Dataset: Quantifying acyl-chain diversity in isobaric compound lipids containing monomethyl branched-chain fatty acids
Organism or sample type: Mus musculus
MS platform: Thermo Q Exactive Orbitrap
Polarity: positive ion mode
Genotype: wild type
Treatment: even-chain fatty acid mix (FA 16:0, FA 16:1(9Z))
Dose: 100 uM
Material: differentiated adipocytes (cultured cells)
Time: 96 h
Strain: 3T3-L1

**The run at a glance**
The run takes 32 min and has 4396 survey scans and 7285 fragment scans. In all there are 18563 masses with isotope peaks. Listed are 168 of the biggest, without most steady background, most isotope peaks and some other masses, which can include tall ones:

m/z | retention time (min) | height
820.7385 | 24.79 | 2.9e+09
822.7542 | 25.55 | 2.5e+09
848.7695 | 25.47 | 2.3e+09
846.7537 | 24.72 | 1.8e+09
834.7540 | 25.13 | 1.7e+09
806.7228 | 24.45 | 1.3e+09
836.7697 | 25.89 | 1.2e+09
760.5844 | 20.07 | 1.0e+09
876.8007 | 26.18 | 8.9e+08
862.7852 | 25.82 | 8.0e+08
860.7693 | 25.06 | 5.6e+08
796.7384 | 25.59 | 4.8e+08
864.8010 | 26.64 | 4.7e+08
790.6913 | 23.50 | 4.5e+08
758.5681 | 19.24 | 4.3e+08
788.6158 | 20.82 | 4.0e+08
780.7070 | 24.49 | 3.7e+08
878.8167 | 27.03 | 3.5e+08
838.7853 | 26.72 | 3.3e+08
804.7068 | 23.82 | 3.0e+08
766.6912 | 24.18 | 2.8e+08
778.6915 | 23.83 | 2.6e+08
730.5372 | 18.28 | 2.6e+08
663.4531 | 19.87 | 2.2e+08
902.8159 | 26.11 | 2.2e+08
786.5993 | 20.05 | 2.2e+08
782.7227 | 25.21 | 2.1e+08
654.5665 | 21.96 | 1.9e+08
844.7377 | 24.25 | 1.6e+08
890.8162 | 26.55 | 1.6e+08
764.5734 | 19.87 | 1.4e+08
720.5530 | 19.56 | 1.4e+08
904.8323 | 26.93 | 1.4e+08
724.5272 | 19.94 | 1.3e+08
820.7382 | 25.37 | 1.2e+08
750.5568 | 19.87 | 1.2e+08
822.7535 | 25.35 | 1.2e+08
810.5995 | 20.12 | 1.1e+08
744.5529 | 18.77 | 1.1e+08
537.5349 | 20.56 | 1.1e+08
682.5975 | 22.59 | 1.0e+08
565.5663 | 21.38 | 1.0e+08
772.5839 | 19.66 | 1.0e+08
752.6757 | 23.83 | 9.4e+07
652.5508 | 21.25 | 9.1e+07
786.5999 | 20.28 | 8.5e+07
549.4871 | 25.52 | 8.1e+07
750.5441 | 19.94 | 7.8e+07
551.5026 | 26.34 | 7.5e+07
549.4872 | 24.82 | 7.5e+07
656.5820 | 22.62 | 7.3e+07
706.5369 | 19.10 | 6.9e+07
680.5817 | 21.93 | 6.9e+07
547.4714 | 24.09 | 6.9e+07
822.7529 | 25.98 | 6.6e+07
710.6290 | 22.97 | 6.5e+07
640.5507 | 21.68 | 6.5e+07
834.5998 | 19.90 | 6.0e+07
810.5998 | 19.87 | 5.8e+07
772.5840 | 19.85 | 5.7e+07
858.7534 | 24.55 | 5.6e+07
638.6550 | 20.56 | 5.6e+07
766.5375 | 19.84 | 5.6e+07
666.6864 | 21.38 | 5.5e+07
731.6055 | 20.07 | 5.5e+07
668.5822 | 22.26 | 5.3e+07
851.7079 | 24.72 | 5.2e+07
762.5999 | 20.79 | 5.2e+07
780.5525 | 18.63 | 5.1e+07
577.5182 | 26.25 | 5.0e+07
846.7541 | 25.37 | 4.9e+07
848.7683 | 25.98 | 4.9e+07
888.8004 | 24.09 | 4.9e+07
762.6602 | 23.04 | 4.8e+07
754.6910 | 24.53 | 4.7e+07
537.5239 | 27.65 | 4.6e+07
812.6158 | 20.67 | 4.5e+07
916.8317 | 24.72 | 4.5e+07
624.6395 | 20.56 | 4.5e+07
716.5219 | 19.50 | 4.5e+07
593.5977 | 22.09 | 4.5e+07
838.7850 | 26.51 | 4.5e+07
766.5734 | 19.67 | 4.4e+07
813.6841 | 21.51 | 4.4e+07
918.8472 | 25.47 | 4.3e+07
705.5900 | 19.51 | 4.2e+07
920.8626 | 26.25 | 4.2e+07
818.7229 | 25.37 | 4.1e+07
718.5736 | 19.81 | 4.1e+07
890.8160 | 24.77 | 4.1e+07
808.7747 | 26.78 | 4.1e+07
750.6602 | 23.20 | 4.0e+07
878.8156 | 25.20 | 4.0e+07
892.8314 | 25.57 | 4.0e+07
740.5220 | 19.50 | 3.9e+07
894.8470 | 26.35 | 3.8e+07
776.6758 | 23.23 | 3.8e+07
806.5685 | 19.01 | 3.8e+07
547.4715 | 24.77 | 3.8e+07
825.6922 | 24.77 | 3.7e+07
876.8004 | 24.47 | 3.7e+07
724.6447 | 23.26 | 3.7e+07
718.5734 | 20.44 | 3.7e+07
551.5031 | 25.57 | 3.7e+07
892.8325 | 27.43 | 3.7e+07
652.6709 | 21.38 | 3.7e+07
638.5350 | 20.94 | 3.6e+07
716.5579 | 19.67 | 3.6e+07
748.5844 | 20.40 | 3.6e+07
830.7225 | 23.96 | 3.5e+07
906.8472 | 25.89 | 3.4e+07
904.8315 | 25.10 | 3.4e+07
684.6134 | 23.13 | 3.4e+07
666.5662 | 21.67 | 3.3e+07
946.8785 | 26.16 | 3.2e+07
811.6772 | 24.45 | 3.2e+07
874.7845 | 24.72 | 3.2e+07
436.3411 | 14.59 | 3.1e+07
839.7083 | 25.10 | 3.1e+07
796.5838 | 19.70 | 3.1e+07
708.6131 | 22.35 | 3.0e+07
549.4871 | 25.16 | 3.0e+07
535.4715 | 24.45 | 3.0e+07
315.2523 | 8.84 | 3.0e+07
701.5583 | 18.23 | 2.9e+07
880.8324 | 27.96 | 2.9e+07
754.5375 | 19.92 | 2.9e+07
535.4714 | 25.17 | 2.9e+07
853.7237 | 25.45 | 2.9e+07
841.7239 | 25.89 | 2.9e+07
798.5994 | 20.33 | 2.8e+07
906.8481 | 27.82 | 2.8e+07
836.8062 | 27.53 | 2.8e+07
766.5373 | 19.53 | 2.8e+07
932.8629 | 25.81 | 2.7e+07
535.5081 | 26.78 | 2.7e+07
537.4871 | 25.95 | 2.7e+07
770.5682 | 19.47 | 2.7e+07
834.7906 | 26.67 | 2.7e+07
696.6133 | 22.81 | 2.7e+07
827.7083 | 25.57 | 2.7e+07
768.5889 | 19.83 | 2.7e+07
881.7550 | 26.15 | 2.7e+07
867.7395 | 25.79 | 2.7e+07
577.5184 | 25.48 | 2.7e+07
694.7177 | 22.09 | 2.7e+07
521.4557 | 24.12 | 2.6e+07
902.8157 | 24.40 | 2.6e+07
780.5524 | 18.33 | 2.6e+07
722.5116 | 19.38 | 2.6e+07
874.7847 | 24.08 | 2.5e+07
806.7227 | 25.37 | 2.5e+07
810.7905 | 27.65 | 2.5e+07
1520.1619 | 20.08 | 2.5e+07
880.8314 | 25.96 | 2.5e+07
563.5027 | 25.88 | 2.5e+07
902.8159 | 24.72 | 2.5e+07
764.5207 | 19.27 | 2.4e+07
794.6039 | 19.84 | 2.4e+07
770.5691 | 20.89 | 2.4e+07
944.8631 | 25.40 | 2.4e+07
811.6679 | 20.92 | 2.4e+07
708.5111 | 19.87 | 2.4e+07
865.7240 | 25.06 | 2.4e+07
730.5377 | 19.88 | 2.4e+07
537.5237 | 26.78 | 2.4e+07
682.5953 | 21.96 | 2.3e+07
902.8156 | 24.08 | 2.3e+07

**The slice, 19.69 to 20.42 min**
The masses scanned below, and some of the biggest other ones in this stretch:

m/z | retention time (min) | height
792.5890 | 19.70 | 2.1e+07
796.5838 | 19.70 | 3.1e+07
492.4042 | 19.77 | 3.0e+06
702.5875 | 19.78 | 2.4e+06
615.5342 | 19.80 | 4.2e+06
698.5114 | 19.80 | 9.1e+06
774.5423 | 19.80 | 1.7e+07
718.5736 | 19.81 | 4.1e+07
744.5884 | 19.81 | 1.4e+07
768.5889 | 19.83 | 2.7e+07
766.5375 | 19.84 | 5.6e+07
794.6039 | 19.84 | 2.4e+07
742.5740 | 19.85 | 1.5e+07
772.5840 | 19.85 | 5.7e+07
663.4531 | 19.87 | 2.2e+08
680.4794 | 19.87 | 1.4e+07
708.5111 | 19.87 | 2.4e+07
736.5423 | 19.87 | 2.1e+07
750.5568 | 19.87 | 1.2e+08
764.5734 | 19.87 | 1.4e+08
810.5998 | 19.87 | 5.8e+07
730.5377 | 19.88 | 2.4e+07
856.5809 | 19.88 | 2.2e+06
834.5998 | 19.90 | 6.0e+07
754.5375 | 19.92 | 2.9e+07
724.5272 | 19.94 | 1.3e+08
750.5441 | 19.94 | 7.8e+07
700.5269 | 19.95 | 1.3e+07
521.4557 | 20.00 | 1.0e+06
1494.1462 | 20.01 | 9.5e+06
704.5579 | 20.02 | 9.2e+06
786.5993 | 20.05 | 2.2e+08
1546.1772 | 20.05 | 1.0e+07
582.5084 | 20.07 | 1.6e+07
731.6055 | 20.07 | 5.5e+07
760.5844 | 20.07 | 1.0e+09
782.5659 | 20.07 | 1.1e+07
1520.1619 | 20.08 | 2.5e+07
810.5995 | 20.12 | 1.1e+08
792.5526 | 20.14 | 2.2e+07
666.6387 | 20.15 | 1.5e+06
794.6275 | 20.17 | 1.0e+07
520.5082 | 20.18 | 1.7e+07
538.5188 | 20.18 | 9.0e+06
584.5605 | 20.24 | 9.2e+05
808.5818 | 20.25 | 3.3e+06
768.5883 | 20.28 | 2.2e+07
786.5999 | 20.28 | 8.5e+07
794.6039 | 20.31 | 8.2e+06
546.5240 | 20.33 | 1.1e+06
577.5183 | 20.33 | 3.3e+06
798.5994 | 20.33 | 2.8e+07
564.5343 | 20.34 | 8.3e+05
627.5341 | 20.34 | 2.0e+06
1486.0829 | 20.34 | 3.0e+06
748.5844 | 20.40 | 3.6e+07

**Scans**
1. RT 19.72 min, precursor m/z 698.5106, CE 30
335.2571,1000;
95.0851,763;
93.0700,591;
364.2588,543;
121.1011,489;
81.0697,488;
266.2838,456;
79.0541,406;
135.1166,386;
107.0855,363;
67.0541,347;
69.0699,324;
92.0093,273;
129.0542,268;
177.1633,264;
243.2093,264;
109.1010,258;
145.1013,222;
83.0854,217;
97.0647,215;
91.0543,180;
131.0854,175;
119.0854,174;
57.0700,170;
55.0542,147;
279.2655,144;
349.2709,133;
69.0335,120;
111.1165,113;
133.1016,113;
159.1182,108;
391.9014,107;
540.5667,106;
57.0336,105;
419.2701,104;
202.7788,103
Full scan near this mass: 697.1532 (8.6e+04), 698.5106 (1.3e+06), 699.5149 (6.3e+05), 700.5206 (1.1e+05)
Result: Ion formula C39H73NO7P+; adduct and structure open. Confidence 0.99. Likely class: Glycerophospholipids.
Peaks: 364.2588 C22H36O4+•; 335.2571 C21H35O3+; 266.2838 C18H36N+; 243.2093 C18H27+; 177.1633 C13H21+; 145.1013 C11H13+; 135.1166 C10H15+; 133.1016 C10H13+; 131.0854 C10H11+; 129.0542 C6H9O3+; 121.1011 C9H13+; 119.0854 C9H11+; 111.1165 C8H15+; 109.1010 C8H13+; 107.0855 C8H11+; 97.0647 C6H9O+; 95.0851 C7H11+; 93.0700 C7H9+; 91.0543 C7H7+; 83.0854 C6H11+; 81.0697 C6H9+; 79.0541 C6H7+; 69.0699 C5H9+; 69.0335 C4H5O+; 67.0541 C5H7+; 57.0700 C4H9+; 57.0336 C3H5O+; 55.0542 C4H7+

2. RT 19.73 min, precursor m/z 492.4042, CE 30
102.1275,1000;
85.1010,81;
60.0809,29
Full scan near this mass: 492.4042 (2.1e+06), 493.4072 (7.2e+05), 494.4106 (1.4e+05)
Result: Best ion formula, uncertain: C30H54NO4+. Confidence 0.81.
Peaks: 85.1010 C6H13+

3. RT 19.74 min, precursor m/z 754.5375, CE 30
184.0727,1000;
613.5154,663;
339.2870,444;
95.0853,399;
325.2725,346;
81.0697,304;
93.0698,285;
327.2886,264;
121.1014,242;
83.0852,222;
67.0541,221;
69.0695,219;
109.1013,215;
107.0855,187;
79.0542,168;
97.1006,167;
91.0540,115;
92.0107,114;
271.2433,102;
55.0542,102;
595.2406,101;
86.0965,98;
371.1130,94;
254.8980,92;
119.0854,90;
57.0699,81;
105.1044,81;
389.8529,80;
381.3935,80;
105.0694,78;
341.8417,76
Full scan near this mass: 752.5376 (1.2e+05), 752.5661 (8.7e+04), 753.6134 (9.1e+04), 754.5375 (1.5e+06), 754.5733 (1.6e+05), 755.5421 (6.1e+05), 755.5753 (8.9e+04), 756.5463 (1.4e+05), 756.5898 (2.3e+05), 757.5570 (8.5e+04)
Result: Ion formula C42H77NO8P+; adduct and structure open. Confidence 1.00. Likely class: Glycerophospholipids.
Peaks: 613.5154 C40H69O4+; 327.2886 C20H39O3+; 325.2725 C20H37O3+; 184.0727 C5H15NO4P+; 121.1014 C9H13+; 119.0854 C9H11+; 109.1013 C8H13+; 107.0855 C8H11+; 105.0694 C8H9+; 97.1006 C7H13+; 95.0853 C7H11+; 93.0698 C7H9+; 91.0540 C7H7+; 86.0965 C5H12N+; 83.0852 C6H11+; 81.0697 C6H9+; 79.0542 C6H7+; 69.0695 C5H9+; 67.0541 C5H7+; 57.0699 C4H9+; 55.0542 C4H7+

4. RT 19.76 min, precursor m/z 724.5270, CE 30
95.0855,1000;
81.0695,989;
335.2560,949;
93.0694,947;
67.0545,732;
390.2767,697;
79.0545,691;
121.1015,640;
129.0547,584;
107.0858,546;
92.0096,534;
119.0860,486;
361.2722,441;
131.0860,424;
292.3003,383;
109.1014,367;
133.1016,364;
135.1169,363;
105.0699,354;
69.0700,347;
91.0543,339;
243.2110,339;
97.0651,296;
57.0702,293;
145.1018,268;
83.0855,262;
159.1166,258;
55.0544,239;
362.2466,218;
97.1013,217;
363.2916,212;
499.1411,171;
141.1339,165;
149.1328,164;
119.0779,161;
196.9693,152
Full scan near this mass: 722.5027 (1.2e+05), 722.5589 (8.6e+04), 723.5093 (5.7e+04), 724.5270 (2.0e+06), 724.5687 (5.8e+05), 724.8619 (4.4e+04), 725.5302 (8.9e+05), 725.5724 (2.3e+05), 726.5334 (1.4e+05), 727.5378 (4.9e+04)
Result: C41H75NO7P+; most likely C41H74NO7P as [M+H]+. No structure assigned. Confidence 0.98. Likely class: Glycerophospholipids.
Peaks: 390.2767 C20H41NO4P+; 363.2916 C26H37N+•; 362.2466 C25H32NO+; 361.2722 C23H37O3+; 243.2110 C18H27+; 159.1166 C12H15+; 149.1328 C11H17+; 145.1018 C11H13+; 135.1169 C10H15+; 133.1016 C10H13+; 131.0860 C10H11+; 129.0547 C6H9O3+; 121.1015 C9H13+; 119.0860 C9H11+; 109.1014 C8H13+; 107.0858 C8H11+; 105.0699 C8H9+; 97.1013 C7H13+; 97.0651 C6H9O+; 95.0855 C7H11+; 93.0694 C7H9+; 91.0543 C7H7+; 83.0855 C6H11+; 81.0695 C6H9+; 79.0545 C6H7+; 69.0700 C5H9+; 67.0545 C5H7+; 57.0702 C4H9+; 55.0544 C4H7+

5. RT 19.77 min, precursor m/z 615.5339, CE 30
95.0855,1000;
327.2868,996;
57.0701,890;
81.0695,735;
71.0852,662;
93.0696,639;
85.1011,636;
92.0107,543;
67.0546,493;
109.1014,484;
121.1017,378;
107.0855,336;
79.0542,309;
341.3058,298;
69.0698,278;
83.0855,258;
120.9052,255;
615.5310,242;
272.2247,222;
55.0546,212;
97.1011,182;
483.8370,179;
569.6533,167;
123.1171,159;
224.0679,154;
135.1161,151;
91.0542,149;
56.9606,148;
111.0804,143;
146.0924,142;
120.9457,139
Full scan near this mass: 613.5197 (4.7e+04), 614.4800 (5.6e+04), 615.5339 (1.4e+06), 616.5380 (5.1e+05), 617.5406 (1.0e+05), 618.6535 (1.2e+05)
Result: Fragments with one fitting formula: 146.0924 C5H12N3O2+, 135.1161 C10H15+, 123.1171 C9H15+, 111.0804 C7H11O+, 109.1014 C8H13+, 107.0855 C8H11+, 97.1011 C7H13+, 95.0855 C7H11+, 93.0696 C7H9+, 91.0542 C7H7+, 85.1011 C6H13+, 83.0855 C6H11+, 81.0695 C6H9+, 79.0542 C6H7+, 71.0852 C5H11+, 69.0698 C5H9+, 67.0546 C5H7+, 57.0701 C4H9+, 55.0546 C4H7+. No confident formula. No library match.

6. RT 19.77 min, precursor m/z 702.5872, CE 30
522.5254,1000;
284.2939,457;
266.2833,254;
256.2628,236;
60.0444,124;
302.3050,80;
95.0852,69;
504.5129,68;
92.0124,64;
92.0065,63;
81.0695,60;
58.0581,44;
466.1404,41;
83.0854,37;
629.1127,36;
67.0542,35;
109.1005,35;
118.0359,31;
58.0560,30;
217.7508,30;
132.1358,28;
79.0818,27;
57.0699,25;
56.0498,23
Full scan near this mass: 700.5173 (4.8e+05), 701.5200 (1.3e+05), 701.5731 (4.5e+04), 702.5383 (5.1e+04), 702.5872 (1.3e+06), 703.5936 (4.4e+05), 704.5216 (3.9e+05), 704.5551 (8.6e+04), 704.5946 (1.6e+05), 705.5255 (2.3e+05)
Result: Tentatively the lipid HexCer 34:0;O2 (C40H79NO8, [M+H]+). Confidence 0.64.
Peaks: 504.5129 C34H66NO+; 302.3050 C18H40NO2+; 284.2939 C18H38NO+; 266.2833 C18H36N+; 256.2628 C16H34NO+; 95.0852 C7H11+; 81.0695 C6H9+; 60.0444 C2H6NO+

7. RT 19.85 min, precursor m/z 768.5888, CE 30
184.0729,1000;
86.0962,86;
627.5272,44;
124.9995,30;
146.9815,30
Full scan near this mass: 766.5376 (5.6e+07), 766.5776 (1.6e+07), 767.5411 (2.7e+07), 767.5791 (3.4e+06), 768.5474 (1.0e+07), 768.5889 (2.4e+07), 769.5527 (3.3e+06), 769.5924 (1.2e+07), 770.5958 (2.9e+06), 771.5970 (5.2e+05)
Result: Best ion formula, uncertain: C44H83NO7P+. Confidence 0.85. Likely class: Glycerophospholipids.
Peaks: 184.0729 C5H15NO4P+; 86.0962 C5H12N+

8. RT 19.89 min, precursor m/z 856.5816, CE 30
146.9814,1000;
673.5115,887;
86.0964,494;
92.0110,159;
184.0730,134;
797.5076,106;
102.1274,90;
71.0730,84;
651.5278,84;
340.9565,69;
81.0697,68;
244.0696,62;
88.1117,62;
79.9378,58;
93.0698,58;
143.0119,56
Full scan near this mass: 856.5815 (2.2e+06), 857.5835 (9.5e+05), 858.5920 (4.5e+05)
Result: C48H84NNaO8P+; most likely C48H84NO8P as [M+Na]+. No structure assigned. Confidence 0.87. Likely class: Glycerophospholipids.
Peaks: 797.5076 C45H75NaO8P+ loss of C3H9N; 673.5115 C36H75NaO7P+; 244.0696 C8H16NNaO4P+; 146.9814 C2H5NaO4P+; 102.1274 C6H16N+; 93.0698 C7H9+; 92.0110 C3H3NNaO+; 88.1117 C5H14N+; 86.0964 C5H12N+; 81.0697 C6H9+

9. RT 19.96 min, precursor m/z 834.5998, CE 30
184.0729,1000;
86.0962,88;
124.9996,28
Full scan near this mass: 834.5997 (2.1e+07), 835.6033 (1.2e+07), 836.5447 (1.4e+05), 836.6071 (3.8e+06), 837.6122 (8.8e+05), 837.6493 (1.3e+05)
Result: Appears at about the same time as scan 8, and the two masses fit one molecule, C48H84NO8P, as [M+Na]+ there and [M+H]+ here. Lipid PC 40:6 (C48H84NO8P, [M+H]+); chains and positions are not fixed. Confidence 0.98.
Peaks: 184.0729 C5H15NO4P+; 86.0962 C5H12N+

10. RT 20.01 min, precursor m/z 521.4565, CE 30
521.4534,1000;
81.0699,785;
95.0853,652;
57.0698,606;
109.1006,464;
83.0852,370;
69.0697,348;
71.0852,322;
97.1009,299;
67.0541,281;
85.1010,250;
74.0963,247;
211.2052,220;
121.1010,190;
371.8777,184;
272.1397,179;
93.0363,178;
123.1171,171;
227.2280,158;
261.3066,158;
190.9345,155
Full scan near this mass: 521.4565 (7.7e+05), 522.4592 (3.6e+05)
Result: C33H61O4+; most likely C33H62O5 as [M+H-H2O]+. No structure assigned. Confidence 0.89. Likely class: Glycerolipids.
Peaks: 521.4534 C33H61O4+ (precursor); 211.2052 C14H27O+; 123.1171 C9H15+; 121.1010 C9H13+; 109.1006 C8H13+; 97.1009 C7H13+; 95.0853 C7H11+; 85.1010 C6H13+; 83.0852 C6H11+; 81.0699 C6H9+; 71.0852 C5H11+; 69.0697 C5H9+; 67.0541 C5H7+; 57.0698 C4H9+

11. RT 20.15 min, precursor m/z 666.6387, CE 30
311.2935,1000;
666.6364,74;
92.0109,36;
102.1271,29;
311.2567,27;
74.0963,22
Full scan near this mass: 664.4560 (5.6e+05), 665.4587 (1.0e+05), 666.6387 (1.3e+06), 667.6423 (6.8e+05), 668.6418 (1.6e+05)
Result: [M]+ of C42H84NO4; a weak lead is dimethylbis[2-(octadecanoyloxy)ethyl]azanium, CCCCCCCCCCCCCCCCCC(=O)OCC[N+](C)(C)CCOC(=O)CCCCCCCCCCCCCCCCC or something close to it. Confidence 0.55. Likely class: Fatty Acyls.
Peaks: 666.6364 C42H84NO4+ (precursor); 311.2935 C20H39O2+

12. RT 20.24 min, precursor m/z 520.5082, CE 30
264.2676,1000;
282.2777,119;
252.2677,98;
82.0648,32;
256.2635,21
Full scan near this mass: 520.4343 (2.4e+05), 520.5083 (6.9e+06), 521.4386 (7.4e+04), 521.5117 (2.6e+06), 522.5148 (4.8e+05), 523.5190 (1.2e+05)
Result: Level 3: Cer 18:1;O2/16:0 | C34H67NO3 | [M+H-H2O]+.
Peaks: 282.2777 C18H36NO+; 264.2676 C18H34N+; 252.2677 C17H34N+

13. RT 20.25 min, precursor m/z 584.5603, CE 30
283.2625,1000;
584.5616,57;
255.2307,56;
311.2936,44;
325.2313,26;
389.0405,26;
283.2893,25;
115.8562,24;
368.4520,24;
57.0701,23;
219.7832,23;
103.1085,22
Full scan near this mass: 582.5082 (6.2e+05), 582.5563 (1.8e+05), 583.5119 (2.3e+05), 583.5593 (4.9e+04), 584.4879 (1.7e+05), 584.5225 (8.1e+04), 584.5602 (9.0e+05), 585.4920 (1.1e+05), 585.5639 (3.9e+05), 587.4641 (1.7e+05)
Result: Best ion formula, uncertain: C36H74NO4+. This scan alone may not settle the call. Confidence 0.73.
Peaks: 584.5616 C36H74NO4+ (precursor); 311.2936 C20H39O2+; 283.2625 C18H35O2+; 255.2307 C16H31O2+

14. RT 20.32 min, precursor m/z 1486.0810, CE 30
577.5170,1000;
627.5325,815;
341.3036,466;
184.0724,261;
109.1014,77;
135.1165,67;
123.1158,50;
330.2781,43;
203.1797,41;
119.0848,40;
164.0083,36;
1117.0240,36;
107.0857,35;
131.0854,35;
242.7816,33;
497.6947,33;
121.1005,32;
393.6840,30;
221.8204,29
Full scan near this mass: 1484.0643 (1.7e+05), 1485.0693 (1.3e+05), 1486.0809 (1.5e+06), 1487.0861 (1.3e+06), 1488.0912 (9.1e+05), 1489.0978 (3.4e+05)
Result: Ion formula C80H156N2NaO16P2+; adduct and structure open. This ion alone may not settle the call. Some main peaks are unassigned, so the spectrum may be mixed.

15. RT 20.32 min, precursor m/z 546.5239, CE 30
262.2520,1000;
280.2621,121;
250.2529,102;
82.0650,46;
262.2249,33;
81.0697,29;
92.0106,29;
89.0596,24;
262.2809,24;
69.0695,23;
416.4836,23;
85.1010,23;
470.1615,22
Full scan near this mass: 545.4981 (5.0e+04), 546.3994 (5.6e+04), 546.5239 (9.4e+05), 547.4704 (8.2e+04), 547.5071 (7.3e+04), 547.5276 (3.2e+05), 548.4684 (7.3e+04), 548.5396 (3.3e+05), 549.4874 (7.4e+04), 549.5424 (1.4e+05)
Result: Tentatively the lipid Cer 36:2;O2 (C36H69NO3, [M+H-H2O]+). Confidence 0.62.
Peaks: 280.2621 C18H34NO+; 262.2520 C18H32N+; 250.2529 C17H32N+; 82.0650 C5H8N+

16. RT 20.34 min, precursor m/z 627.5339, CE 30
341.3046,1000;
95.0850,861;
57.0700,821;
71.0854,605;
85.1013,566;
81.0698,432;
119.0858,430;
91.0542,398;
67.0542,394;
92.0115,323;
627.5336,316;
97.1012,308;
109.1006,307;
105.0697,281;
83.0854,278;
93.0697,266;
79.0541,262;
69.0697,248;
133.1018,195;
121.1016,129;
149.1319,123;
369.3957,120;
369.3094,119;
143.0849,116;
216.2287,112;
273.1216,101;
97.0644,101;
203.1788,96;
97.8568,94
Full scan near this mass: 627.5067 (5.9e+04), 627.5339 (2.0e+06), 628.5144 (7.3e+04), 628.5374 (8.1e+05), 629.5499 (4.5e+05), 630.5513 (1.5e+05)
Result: Best ion formula, uncertain: C41H71O4+. Confidence 0.59.
Peaks: 627.5336 C41H71O4+ (precursor); 341.3046 C21H41O3+; 203.1788 C15H23+; 149.1319 C11H17+; 143.0849 C11H11+; 133.1018 C10H13+; 121.1016 C9H13+; 119.0858 C9H11+; 109.1006 C8H13+; 105.0697 C8H9+; 97.1012 C7H13+; 97.0644 C6H9O+; 95.0850 C7H11+; 93.0697 C7H9+; 91.0542 C7H7+; 85.1013 C6H13+; 83.0854 C6H11+; 81.0698 C6H9+; 79.0541 C6H7+; 71.0854 C5H11+; 69.0697 C5H9+; 67.0542 C5H7+; 57.0700 C4H9+

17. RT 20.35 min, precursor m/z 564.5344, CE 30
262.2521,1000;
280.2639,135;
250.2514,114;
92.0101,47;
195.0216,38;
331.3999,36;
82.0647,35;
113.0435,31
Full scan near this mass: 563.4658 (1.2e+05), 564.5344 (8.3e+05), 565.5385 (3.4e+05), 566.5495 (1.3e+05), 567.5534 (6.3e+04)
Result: Tentatively the lipid Cer 36:2;O2 (C36H69NO3, [M+H]+). Confidence 0.64.
Peaks: 262.2521 C18H32N+; 250.2514 C17H32N+

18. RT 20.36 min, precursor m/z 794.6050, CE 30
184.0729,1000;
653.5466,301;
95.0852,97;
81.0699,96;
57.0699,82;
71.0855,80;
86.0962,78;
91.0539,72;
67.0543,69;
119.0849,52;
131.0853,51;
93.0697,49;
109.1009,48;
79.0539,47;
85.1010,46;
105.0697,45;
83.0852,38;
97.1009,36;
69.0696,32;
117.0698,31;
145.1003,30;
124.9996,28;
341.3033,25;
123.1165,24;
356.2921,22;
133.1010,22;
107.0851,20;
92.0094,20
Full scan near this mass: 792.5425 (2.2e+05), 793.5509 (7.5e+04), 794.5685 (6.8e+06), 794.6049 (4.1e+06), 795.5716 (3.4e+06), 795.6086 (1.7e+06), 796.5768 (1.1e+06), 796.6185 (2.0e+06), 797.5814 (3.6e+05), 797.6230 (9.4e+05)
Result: C46H85NO7P+; most likely C46H84NO7P as [M+H]+. No structure assigned. Confidence 0.91. Likely class: Glycerophospholipids. The spectrum may be mixed.
Peaks: 184.0729 C5H15NO4P+; 131.0853 C10H11+; 119.0849 C9H11+; 109.1009 C8H13+; 105.0697 C8H9+; 95.0852 C7H11+; 93.0697 C7H9+; 91.0539 C7H7+; 86.0962 C5H12N+; 85.1010 C6H13+; 81.0699 C6H9+; 79.0539 C6H7+; 71.0855 C5H11+; 67.0543 C5H7+; 57.0699 C4H9+

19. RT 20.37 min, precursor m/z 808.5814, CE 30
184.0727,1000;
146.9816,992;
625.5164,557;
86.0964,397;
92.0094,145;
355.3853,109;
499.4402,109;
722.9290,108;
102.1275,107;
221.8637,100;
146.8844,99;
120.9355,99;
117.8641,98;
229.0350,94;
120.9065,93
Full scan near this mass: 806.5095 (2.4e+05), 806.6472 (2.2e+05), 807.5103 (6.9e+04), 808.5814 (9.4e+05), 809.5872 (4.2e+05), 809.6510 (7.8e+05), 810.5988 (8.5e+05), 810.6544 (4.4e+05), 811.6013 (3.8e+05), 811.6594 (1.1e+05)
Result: Best ion formula, uncertain: C44H84NNaO8P+. Confidence 0.75. Likely class: Glycerophospholipids. This scan alone may not settle the call.
Peaks: 146.9816 C2H5NaO4P+; 102.1275 C6H16N+; 86.0964 C5H12N+

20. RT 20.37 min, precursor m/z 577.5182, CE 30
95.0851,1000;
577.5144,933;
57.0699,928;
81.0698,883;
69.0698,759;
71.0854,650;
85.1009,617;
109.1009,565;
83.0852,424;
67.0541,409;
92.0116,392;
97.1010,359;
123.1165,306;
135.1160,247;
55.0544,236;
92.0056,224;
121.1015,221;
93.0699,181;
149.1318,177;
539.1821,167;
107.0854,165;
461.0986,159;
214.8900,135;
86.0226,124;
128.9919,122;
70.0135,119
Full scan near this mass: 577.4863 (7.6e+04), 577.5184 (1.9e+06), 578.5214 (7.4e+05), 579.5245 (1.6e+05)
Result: Best ion formula, uncertain: C37H69O4+. Confidence 0.88. Likely class: Glycerolipids.
Peaks: 577.5144 C37H69O4+ (precursor); 149.1318 C11H17+; 135.1160 C10H15+; 123.1165 C9H15+; 121.1015 C9H13+; 109.1009 C8H13+; 107.0854 C8H11+; 97.1010 C7H13+; 95.0851 C7H11+; 93.0699 C7H9+; 85.1009 C6H13+; 83.0852 C6H11+; 81.0698 C6H9+; 71.0854 C5H11+; 69.0698 C5H9+; 67.0541 C5H7+; 57.0699 C4H9+; 55.0544 C4H7+

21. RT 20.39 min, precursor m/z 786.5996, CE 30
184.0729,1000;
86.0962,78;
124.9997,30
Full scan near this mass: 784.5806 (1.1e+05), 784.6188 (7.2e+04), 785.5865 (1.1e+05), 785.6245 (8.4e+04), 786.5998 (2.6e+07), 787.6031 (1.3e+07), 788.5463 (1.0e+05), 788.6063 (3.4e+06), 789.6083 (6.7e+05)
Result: Fragments are those of a phosphatidylcholine. Mass fits PC 36:2, C44H84NO8P, as [M+H]+.
Peaks: 184.0729 C5H15NO4P+; 86.0962 C5H12N+

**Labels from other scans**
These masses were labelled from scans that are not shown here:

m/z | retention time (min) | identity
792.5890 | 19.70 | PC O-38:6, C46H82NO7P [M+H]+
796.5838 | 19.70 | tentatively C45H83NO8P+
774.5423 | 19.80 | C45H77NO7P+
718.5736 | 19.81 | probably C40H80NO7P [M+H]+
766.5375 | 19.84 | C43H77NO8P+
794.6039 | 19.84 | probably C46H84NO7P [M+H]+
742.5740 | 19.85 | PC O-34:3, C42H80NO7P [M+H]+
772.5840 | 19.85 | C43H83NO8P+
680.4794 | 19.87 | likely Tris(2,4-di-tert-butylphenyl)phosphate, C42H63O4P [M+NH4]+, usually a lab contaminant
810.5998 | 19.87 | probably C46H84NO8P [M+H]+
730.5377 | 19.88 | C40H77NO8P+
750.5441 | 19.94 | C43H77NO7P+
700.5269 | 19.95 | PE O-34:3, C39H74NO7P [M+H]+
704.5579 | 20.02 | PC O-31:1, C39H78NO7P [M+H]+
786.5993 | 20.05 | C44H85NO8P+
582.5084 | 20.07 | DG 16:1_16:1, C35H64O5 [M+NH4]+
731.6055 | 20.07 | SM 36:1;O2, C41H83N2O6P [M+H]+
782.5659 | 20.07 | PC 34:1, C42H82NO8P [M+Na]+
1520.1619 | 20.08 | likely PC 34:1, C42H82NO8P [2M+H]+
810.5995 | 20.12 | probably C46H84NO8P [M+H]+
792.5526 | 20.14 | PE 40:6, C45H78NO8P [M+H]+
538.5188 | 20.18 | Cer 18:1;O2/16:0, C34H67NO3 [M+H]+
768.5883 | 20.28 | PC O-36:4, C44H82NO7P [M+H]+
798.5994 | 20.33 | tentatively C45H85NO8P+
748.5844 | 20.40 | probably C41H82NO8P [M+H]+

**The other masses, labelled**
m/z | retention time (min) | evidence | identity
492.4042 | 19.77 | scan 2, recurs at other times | tentatively C30H54NO4+ (perhaps background, or a peak's tail)
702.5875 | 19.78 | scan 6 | tentatively HexCer 34:0;O2, C40H79NO8 [M+H]+
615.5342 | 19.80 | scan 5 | unknown
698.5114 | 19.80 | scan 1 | C39H73NO7P+
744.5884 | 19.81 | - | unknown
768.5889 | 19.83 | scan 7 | tentatively C44H83NO7P+
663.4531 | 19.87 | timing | probably [M+H]+ of the molecule that gives 680.4794 (likely Tris(2,4-di-tert-butylphenyl)phosphate), usually a lab contaminant
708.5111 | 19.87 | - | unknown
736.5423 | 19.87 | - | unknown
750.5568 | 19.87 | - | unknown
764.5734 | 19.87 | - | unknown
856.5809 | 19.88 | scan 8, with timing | probably [M+Na]+ of the molecule that gives 834.5998 (PC 40:6)
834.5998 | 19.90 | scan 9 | PC 40:6, C48H84NO8P [M+H]+
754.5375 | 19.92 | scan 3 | C42H77NO8P+
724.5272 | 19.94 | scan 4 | probably C41H74NO7P [M+H]+
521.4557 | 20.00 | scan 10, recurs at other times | probably C33H62O5 [M+H-H2O]+ (perhaps background, or a peak's tail)
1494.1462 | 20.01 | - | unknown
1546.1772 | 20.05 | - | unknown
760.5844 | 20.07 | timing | probably [M+H]+ of the molecule that gives 782.5659 (PC 34:1)
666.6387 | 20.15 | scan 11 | tentatively dimethylbis[2-(octadecanoyloxy)ethyl]azanium or an isomer, C42H84NO4 [M]+, usually a lab contaminant
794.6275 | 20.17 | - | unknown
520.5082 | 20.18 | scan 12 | Cer 18:1;O2/16:0, C34H67NO3 [M+H-H2O]+
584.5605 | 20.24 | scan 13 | tentatively C36H74NO4+
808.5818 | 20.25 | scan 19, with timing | probably [M+Na]+ of the molecule that gives 786.5999 (PC 36:2)
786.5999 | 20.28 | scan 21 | PC 36:2, C44H84NO8P [M+H]+
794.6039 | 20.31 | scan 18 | probably C46H84NO7P [M+H]+ (the spectrum may be mixed)
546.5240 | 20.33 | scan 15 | tentatively Cer 36:2;O2, C36H69NO3 [M+H-H2O]+
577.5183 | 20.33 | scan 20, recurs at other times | tentatively C37H69O4+ (perhaps background, or a peak's tail)
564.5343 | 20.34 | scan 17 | tentatively Cer 36:2;O2, C36H69NO3 [M+H]+
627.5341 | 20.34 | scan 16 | tentatively C41H71O4+
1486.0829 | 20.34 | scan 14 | probably C80H156N2NaO16P2+ (the spectrum may be mixed)

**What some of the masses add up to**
- At 19.87 min, 2 masses probably come from one molecule, likely Tris(2,4-di-tert-butylphenyl)phosphate (C42H63O4P), usually a lab contaminant: 680.4794 [M+NH4]+ and 663.4531 [M+H]+.
- At 19.90 min, 2 masses probably come from one molecule, PC 40:6 (C48H84NO8P): 834.5998 [M+H]+ and 856.5809 [M+Na]+.
- At 20.07 min, 2 masses probably come from one molecule, PC 34:1 (C42H82NO8P): 782.5659 [M+Na]+ and 760.5844 [M+H]+.
- At 20.28 min, 2 masses probably come from one molecule, PC 36:2 (C44H84NO8P): 786.5999 [M+H]+ and 808.5818 [M+Na]+.